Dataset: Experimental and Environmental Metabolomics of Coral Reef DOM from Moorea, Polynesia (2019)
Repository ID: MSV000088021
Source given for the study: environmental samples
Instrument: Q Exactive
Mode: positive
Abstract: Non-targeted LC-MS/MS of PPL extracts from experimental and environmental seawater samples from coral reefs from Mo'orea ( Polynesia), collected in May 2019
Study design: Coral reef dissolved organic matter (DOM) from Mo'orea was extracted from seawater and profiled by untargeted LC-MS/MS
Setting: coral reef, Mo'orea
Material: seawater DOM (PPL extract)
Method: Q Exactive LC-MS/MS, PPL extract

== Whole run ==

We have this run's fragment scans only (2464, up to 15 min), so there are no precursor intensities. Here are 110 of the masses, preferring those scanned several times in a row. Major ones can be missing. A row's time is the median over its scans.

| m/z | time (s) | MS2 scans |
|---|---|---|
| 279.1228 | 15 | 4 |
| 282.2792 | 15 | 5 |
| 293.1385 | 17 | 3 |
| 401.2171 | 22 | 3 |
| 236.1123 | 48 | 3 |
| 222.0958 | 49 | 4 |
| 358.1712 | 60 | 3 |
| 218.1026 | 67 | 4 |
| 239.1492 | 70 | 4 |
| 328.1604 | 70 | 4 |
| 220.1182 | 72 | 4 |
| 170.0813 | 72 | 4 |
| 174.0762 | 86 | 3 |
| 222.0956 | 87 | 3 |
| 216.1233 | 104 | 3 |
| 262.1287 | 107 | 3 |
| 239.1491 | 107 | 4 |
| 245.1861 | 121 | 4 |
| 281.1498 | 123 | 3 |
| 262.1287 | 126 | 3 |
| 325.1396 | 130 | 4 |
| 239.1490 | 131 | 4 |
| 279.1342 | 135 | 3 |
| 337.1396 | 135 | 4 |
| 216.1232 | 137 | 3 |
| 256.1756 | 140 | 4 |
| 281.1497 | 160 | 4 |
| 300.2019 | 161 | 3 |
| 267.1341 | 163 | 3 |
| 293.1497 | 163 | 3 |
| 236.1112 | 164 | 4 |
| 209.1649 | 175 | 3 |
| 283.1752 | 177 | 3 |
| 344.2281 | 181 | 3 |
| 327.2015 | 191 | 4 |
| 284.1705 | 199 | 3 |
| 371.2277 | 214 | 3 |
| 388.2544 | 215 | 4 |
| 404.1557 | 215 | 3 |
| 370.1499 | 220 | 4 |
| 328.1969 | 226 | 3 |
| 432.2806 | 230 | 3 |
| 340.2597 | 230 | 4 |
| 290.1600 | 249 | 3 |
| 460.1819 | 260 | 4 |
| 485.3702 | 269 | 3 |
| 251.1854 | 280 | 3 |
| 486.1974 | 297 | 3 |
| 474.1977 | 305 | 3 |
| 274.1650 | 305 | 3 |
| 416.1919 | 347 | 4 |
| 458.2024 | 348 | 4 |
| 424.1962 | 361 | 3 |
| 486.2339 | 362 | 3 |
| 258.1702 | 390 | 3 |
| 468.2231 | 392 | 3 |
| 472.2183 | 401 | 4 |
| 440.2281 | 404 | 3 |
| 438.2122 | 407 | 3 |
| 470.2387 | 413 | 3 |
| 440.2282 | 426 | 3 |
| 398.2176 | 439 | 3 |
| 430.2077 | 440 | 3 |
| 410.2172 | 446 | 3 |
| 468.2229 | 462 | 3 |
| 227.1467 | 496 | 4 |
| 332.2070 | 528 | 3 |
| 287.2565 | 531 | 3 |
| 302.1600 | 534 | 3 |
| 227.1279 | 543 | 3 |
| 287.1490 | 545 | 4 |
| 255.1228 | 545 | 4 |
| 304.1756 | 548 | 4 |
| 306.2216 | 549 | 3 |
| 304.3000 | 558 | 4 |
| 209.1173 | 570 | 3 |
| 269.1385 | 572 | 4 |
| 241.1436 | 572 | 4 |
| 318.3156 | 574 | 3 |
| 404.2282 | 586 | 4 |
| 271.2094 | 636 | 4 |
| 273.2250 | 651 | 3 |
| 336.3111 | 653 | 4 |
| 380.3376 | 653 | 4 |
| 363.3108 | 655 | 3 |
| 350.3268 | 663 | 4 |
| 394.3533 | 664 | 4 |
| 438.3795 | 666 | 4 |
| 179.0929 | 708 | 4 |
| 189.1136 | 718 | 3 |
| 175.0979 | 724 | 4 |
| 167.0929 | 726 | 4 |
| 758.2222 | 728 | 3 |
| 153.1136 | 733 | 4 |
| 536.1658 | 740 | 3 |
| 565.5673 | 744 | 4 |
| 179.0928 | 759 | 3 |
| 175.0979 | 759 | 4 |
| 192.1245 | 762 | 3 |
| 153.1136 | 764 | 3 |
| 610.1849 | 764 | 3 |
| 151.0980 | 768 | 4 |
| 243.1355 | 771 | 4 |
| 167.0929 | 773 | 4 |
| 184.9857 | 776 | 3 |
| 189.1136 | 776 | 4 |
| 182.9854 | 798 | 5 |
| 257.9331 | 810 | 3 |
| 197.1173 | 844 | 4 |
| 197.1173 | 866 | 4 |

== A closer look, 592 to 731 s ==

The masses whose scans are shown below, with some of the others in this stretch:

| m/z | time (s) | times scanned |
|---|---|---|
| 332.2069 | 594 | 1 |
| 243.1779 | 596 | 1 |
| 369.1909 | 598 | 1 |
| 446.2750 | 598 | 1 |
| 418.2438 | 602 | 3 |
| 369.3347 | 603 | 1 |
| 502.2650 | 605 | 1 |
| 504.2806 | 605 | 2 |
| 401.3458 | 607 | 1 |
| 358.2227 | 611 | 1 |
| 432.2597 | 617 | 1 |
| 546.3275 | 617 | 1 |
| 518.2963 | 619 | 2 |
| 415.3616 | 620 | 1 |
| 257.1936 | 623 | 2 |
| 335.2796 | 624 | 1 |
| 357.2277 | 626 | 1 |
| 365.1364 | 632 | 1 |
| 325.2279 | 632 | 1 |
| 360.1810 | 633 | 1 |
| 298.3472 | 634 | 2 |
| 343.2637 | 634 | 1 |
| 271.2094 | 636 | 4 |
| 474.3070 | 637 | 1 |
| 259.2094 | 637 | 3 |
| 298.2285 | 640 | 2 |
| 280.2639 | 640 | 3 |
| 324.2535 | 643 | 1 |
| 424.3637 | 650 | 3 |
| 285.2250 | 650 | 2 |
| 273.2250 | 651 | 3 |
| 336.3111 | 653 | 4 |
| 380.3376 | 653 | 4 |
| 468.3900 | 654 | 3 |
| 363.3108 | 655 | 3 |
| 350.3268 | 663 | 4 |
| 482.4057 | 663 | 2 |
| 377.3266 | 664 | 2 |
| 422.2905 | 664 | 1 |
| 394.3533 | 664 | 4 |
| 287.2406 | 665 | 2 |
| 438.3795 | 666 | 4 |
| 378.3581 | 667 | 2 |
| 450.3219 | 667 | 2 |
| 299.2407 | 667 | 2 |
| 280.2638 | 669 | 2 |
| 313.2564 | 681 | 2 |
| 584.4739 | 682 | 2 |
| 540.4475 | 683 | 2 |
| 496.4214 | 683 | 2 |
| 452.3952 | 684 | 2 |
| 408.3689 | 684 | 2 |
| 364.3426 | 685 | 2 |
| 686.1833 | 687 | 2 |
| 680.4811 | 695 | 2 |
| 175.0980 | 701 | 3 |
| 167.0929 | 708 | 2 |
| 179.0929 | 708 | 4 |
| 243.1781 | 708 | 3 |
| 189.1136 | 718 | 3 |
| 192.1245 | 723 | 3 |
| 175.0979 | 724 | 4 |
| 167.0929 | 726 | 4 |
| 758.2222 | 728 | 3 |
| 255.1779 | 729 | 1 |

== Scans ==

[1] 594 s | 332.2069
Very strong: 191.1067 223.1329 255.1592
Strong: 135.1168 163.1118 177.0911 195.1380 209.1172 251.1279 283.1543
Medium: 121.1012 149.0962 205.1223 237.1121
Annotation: C16H30NO6+; most likely C16H26O6 as [M+NH4]+. No structure assigned. Estimated probability 1.00.
Assigned peaks:
  121.1012: C9H13+
  135.1168: C10H15+
  149.0962: C10H13O+
  163.1118: C11H15O+
  177.0911: C11H13O2+
  195.1380: C12H19O2+
  205.1223: C13H17O2+
  223.1329: C13H19O3+
  237.1121: C13H17O4+
  251.1279: C14H19O4+
  255.1592: C14H23O4+
  283.1543: C15H23O5+

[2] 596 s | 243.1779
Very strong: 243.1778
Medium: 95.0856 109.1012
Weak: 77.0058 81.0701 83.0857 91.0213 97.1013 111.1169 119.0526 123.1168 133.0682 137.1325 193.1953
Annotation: C14H27OS+; most likely C14H26OS as [M+H]+. No structure assigned. Estimated probability 0.79.
Assigned peaks:
  77.0058: C2H5OS+
  81.0701: C6H9+
  83.0857: C6H11+
  91.0213: C3H7OS+
  95.0856: C7H11+
  97.1013: C7H13+
  109.1012: C8H13+
  111.1169: C8H15+
  119.0526: C5H11OS+
  123.1168: C9H15+
  133.0682: C6H13OS+
  137.1325: C10H17+
  193.1953: C14H25+
  243.1778: precursor

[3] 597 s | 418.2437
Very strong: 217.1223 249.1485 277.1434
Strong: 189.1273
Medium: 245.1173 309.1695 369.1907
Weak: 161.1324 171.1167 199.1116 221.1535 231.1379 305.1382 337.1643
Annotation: C20H36NO8+; most likely C20H32O8 as [M+NH4]+. No structure assigned. Much of the strong signal is not assigned to this ion.

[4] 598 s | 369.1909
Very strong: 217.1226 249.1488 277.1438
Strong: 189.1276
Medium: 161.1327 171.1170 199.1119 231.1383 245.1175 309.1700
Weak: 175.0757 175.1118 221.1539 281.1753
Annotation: C19H29O7+; most likely C19H28O7 as [M+H]+. No structure assigned. Estimated probability 0.98.
Assigned peaks:
  161.1327: C12H17+
  171.1170: C13H15+
  175.0757: C11H11O2+
  175.1118: C12H15O+
  189.1276: C13H17O+
  199.1119: C14H15O+
  217.1226: C14H17O2+
  221.1539: C14H21O2+
  231.1383: C15H19O2+
  249.1488: C15H21O3+
  277.1438: C16H21O4+
  281.1753: C16H25O4+
  309.1700: C17H25O5+

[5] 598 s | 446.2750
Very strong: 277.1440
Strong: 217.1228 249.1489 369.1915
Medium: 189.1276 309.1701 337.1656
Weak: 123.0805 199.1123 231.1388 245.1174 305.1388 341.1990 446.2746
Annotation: Ion formula C22H40NO8+; adduct and structure open. This scan alone may not settle the call. Much of the strong signal is not assigned to this ion.

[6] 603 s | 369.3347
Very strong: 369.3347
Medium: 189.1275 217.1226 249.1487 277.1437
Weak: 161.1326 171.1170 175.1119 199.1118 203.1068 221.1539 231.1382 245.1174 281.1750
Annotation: Low-mass fragments fit 161.1326 C12H17+. No formula scored well. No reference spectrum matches.

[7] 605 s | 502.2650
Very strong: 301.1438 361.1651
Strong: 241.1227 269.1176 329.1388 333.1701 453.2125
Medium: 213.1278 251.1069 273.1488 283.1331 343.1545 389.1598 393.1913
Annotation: C24H40NO10+; most likely C24H36O10 as [M+NH4]+. No structure assigned. Much of the strong signal is not assigned to this ion.

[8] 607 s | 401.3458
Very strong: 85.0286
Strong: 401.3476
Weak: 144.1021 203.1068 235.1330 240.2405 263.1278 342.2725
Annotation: Ion formula C23H46NO4+; adduct and structure open. Estimated probability 0.93. Likely class: Fatty Acyls. What was isolated is the M+1 isotope of that ion.

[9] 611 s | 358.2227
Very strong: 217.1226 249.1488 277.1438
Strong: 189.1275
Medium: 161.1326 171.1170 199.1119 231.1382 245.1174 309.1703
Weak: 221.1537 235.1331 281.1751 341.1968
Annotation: C18H32NO6+; most likely C18H28O6 as [M+NH4]+. No structure assigned. Estimated probability 0.99.
Assigned peaks:
  161.1326: C12H17+
  171.1170: C13H15+
  189.1275: C13H17O+
  221.1537: C14H21O2+
  231.1382: C15H19O2+
  245.1174: C15H17O3+
  249.1488: C15H21O3+
  277.1438: C16H21O4+
  281.1751: C16H25O4+
  309.1703: C17H25O5+
  341.1968: C18H29O6+

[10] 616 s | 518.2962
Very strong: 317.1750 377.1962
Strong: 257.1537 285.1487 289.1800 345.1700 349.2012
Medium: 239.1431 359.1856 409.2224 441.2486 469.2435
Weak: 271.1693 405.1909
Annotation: Ion formula C25H44NO10+; adduct and structure open. This scan alone may not settle the call. Much of the strong signal is not assigned to this ion.

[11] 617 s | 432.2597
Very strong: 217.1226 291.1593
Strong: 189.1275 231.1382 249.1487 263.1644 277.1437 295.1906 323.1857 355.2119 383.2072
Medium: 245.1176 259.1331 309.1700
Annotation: Tentative composition C21H38NO8+. Estimated probability 0.56.
Assigned peaks:
  189.1275: C13H17O+
  217.1226: C14H17O2+
  231.1382: C15H19O2+
  295.1906: C17H27O4+
  323.1857: C18H27O5+
  355.2119: C19H31O6+
  383.2072: C20H31O7+

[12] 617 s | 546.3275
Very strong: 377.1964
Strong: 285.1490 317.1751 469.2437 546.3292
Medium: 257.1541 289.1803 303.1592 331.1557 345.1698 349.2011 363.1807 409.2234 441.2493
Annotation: Tentative composition C27H48NO10+. Much of the strong signal is not assigned to this ion.

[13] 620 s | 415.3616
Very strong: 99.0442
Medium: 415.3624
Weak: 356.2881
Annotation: Probably CAR 17:0, C24H48NO4, as [M]+. What was isolated is the M+1 isotope of that ion. Estimated probability 0.76.

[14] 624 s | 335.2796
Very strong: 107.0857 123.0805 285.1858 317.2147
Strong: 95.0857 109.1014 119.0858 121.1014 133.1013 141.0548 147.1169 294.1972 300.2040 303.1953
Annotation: C18H39O5+; most likely C18H38O5 as [M+H]+. No structure assigned. Estimated probability 0.92. Likely class: Organooxygen compounds. This scan alone may not settle the call.
Assigned peaks:
  95.0857: C7H11+
  107.0857: C8H11+
  109.1014: C8H13+
  119.0858: C9H11+
  121.1014: C9H13+
  123.0805: C8H11O+
  133.1013: C10H13+
  147.1169: C11H15+

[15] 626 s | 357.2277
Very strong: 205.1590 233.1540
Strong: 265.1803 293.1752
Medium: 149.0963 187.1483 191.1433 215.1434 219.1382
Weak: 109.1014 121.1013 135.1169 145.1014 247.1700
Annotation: C19H33O6+; most likely C19H32O6 as [M+H]+. No structure assigned. Estimated probability 0.98. Likely class: Fatty Acyls.
Assigned peaks:
  109.1014: C8H13+
  121.1013: C9H13+
  135.1169: C10H15+
  145.1014: C11H13+
  149.0963: C10H13O+
  187.1483: C14H19+
  191.1433: C13H19O+
  205.1590: C14H21O+
  247.1700: C16H23O2+
  265.1803: C16H25O3+
  293.1752: C17H25O4+

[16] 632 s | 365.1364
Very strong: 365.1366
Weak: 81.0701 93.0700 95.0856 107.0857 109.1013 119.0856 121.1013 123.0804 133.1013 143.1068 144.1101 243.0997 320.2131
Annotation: C20H22NaO5+; most likely C20H22O5 as [M+Na]+. No structure assigned. Estimated probability 0.81.
Assigned peaks:
  81.0701: C6H9+
  93.0700: C7H9+
  95.0856: C7H11+
  107.0857: C8H11+
  109.1013: C8H13+
  119.0856: C9H11+
  121.1013: C9H13+
  123.0804: C8H11O+
  133.1013: C10H13+
  143.1068: C8H15O2+
  243.0997: C13H16NaO3+
  365.1366: precursor

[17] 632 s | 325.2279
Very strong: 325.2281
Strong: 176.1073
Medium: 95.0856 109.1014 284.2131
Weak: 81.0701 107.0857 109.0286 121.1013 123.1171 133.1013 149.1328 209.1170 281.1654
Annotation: Ion formula C21H29N2O+; adduct and structure open. Estimated probability 1.00.
Assigned peaks:
  81.0701: C6H9+
  95.0856: C7H11+
  107.0857: C8H11+
  109.1014: C8H13+
  121.1013: C9H13+
  123.1171: C9H15+
  133.1013: C10H13+
  149.1328: C11H17+
  176.1073: C11H14NO+
  281.1654: C18H21N2O+
  284.2131: C20H28O+•
  325.2281: precursor

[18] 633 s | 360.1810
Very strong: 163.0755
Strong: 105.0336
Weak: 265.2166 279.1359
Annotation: Elutes with scan 16, and together they fit one molecule, C20H22O5, as [M+Na]+ there and [M+NH4]+ here. Tentatively Di(propylene glycol) dibenzoate, CC(COCC(C)OC(=O)c1ccccc1)OC(=O)c1ccccc1 (C20H22O5, [M+NH4]+). Estimated probability 0.62. Likely class: Benzene and substituted derivatives.
Chance of each structure for C20H22O5 [M+NH4]+:
  Di(propylene glycol) dibenzoate, CC(COCC(C)OC(=O)c1ccccc1)OC(=O)c1ccccc1 (0.62)
  2-(2-benzoyloxypropoxy)propyl benzoate, CC(COC(=O)c1ccccc1)OCC(C)OC(=O)c1ccccc1 (0.14)
  2-(1-benzoyloxypropan-2-yloxy)propyl benzoate, CC(COC(=O)c1ccccc1)OC(C)COC(=O)c1ccccc1 (0.06)
  3-(3-benzoyloxypropoxy)propyl benzoate, O=C(OCCCOCCCOC(=O)c1ccccc1)c1ccccc1 (0.04)
  not listed (0.14)
Assigned peaks:
  105.0336: C7H5O+
  163.0755: C10H11O2+

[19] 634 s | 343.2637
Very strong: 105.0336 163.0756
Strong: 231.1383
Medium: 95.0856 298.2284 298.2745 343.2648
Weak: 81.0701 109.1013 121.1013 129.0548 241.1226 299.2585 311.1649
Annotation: Ion formula C23H35O2+; adduct and structure open. Estimated probability 0.98.
Assigned peaks:
  81.0701: C6H9+
  95.0856: C7H11+
  105.0336: C7H5O+
  109.1013: C8H13+
  121.1013: C9H13+
  163.0756: C10H11O2+
  231.1383: C15H19O2+
  298.2284: C21H30O+•
  343.2648: precursor

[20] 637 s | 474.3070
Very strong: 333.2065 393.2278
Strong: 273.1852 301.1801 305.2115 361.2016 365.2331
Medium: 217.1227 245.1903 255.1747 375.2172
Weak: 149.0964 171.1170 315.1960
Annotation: C24H44NO8+; most likely C24H40O8 as [M+NH4]+. No structure assigned.

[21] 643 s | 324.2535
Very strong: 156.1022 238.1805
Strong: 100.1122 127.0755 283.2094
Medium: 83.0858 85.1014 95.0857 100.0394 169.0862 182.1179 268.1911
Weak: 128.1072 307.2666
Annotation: C19H34NO3+; most likely C19H33NO3 as [M+H]+. No structure assigned. Estimated probability 0.93.
Assigned peaks:
  83.0858: C6H11+
  85.1014: C6H13+
  95.0857: C7H11+
  100.0394: C4H6NO2+
  100.1122: C6H14N+
  127.0755: C7H11O2+
  128.1072: C7H14NO+
  156.1022: C8H14NO2+
  169.0862: C9H13O3+
  182.1179: C10H16NO2+
  238.1805: C14H24NO2+
  268.1911: C15H26NO3+

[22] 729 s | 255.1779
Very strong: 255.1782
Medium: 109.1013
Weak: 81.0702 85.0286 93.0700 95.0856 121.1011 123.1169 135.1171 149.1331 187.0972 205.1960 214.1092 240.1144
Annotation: Tentative composition C15H27OS+. This scan alone may not settle the call. Estimated probability 0.75.
Assigned peaks:
  81.0702: C6H9+
  93.0700: C7H9+
  95.0856: C7H11+
  109.1013: C8H13+
  121.1011: C9H13+
  123.1169: C9H15+
  135.1171: C10H15+
  149.1331: C11H17+
  205.1960: C15H25+
  255.1782: precursor

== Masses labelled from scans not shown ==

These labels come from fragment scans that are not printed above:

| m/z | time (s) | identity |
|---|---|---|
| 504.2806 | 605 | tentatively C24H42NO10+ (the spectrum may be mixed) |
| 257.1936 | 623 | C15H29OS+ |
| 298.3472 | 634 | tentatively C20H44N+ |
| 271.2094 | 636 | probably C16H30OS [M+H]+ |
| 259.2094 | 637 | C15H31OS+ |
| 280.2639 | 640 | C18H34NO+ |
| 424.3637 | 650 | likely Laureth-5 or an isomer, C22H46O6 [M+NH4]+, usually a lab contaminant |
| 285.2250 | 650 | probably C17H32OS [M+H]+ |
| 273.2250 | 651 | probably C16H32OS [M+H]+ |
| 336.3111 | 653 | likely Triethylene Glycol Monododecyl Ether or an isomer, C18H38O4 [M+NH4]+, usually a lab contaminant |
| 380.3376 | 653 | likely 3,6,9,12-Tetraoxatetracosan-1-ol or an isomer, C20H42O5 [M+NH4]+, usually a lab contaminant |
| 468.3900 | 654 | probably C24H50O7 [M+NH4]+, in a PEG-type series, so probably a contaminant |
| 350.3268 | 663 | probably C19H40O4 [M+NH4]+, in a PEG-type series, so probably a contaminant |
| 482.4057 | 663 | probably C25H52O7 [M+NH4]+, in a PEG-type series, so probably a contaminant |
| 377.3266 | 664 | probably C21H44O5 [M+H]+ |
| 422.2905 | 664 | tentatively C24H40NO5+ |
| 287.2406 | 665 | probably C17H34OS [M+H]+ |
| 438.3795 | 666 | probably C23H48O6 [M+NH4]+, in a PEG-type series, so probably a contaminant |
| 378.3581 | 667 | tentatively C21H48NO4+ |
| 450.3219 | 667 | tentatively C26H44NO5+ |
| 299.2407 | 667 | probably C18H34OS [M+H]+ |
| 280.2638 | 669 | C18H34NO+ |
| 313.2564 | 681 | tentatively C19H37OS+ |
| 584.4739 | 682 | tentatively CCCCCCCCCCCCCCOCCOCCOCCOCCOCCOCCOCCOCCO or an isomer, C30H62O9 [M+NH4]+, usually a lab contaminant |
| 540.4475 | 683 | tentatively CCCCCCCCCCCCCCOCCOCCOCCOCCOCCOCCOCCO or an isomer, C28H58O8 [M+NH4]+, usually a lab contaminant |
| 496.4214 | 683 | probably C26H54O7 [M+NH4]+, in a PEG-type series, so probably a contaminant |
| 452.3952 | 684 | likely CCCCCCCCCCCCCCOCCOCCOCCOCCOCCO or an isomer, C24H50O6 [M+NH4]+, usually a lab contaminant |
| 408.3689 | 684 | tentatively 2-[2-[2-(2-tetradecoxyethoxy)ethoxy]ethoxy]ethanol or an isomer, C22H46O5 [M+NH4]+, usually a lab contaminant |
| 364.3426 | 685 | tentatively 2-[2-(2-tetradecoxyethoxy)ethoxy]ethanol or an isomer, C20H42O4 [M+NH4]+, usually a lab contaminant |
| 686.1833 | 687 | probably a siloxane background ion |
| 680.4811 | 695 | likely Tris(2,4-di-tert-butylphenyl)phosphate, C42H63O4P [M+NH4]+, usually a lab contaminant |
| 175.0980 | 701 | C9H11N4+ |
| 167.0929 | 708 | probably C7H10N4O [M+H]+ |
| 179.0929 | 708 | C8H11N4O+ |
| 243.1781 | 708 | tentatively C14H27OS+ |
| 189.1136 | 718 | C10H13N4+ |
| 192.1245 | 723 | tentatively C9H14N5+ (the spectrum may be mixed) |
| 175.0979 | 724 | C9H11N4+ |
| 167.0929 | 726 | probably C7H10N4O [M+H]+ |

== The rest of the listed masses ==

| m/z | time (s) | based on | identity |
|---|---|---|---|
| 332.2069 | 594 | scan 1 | probably C16H26O6 [M+NH4]+ |
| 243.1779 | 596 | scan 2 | probably C14H26OS [M+H]+ |
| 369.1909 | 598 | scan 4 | probably C19H28O7 [M+H]+ |
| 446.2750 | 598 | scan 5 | probably C22H40NO8+ (the spectrum may be mixed) |
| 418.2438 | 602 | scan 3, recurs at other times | probably C20H32O8 [M+NH4]+ (the spectrum may be mixed) (perhaps background, or a peak's tail) |
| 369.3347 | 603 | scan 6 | unknown |
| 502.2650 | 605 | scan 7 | probably C24H36O10 [M+NH4]+ (the spectrum may be mixed) |
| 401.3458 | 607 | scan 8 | perhaps an isotope peak of C23H46NO4+ |
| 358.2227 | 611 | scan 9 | probably C18H28O6 [M+NH4]+ |
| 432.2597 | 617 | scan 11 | tentatively C21H38NO8+ |
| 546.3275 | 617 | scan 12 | tentatively C27H48NO10+ (the spectrum may be mixed) |
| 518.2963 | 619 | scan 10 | probably C25H44NO10+ (the spectrum may be mixed) |
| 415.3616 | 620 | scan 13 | perhaps an isotope peak of C24H48NO4+ |
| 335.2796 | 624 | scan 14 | probably C18H38O5 [M+H]+ |
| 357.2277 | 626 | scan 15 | probably C19H32O6 [M+H]+ |
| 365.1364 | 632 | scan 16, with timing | probably [M+Na]+ of the molecule that gives 360.1810 (tentatively Di(propylene glycol) dibenzoate), usually a lab contaminant |
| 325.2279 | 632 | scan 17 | C21H29N2O+ |
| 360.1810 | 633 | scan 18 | tentatively Di(propylene glycol) dibenzoate, C20H22O5 [M+NH4]+, usually a lab contaminant |
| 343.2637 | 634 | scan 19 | C23H35O2+ |
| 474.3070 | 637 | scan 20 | probably C24H40O8 [M+NH4]+ |
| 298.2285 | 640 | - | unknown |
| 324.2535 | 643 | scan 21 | probably C19H33NO3 [M+H]+ |
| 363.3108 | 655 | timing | probably [M+H]+ of the molecule that gives 380.3376 (likely 3,6,9,12-Tetraoxatetracosan-1-ol or an isomer), usually a lab contaminant |
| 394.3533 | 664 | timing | probably [M+NH4]+ of the molecule that gives 377.3266 (C21H44O5) |
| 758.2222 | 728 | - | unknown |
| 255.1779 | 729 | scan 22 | tentatively C15H27OS+ |

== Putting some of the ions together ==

- At 633 s, 2 masses probably come from one molecule, tentatively Di(propylene glycol) dibenzoate (C20H22O5), usually a lab contaminant: 360.1810 [M+NH4]+ and 365.1364 [M+Na]+.
- At 653 s, 2 masses probably come from one molecule, likely 3,6,9,12-Tetraoxatetracosan-1-ol or an isomer (C20H42O5), usually a lab contaminant: 380.3376 [M+NH4]+ and 363.3108 [M+H]+.
- At 664 s, 2 masses probably come from one molecule, C21H44O5: 377.3266 [M+H]+ and 394.3533 [M+NH4]+.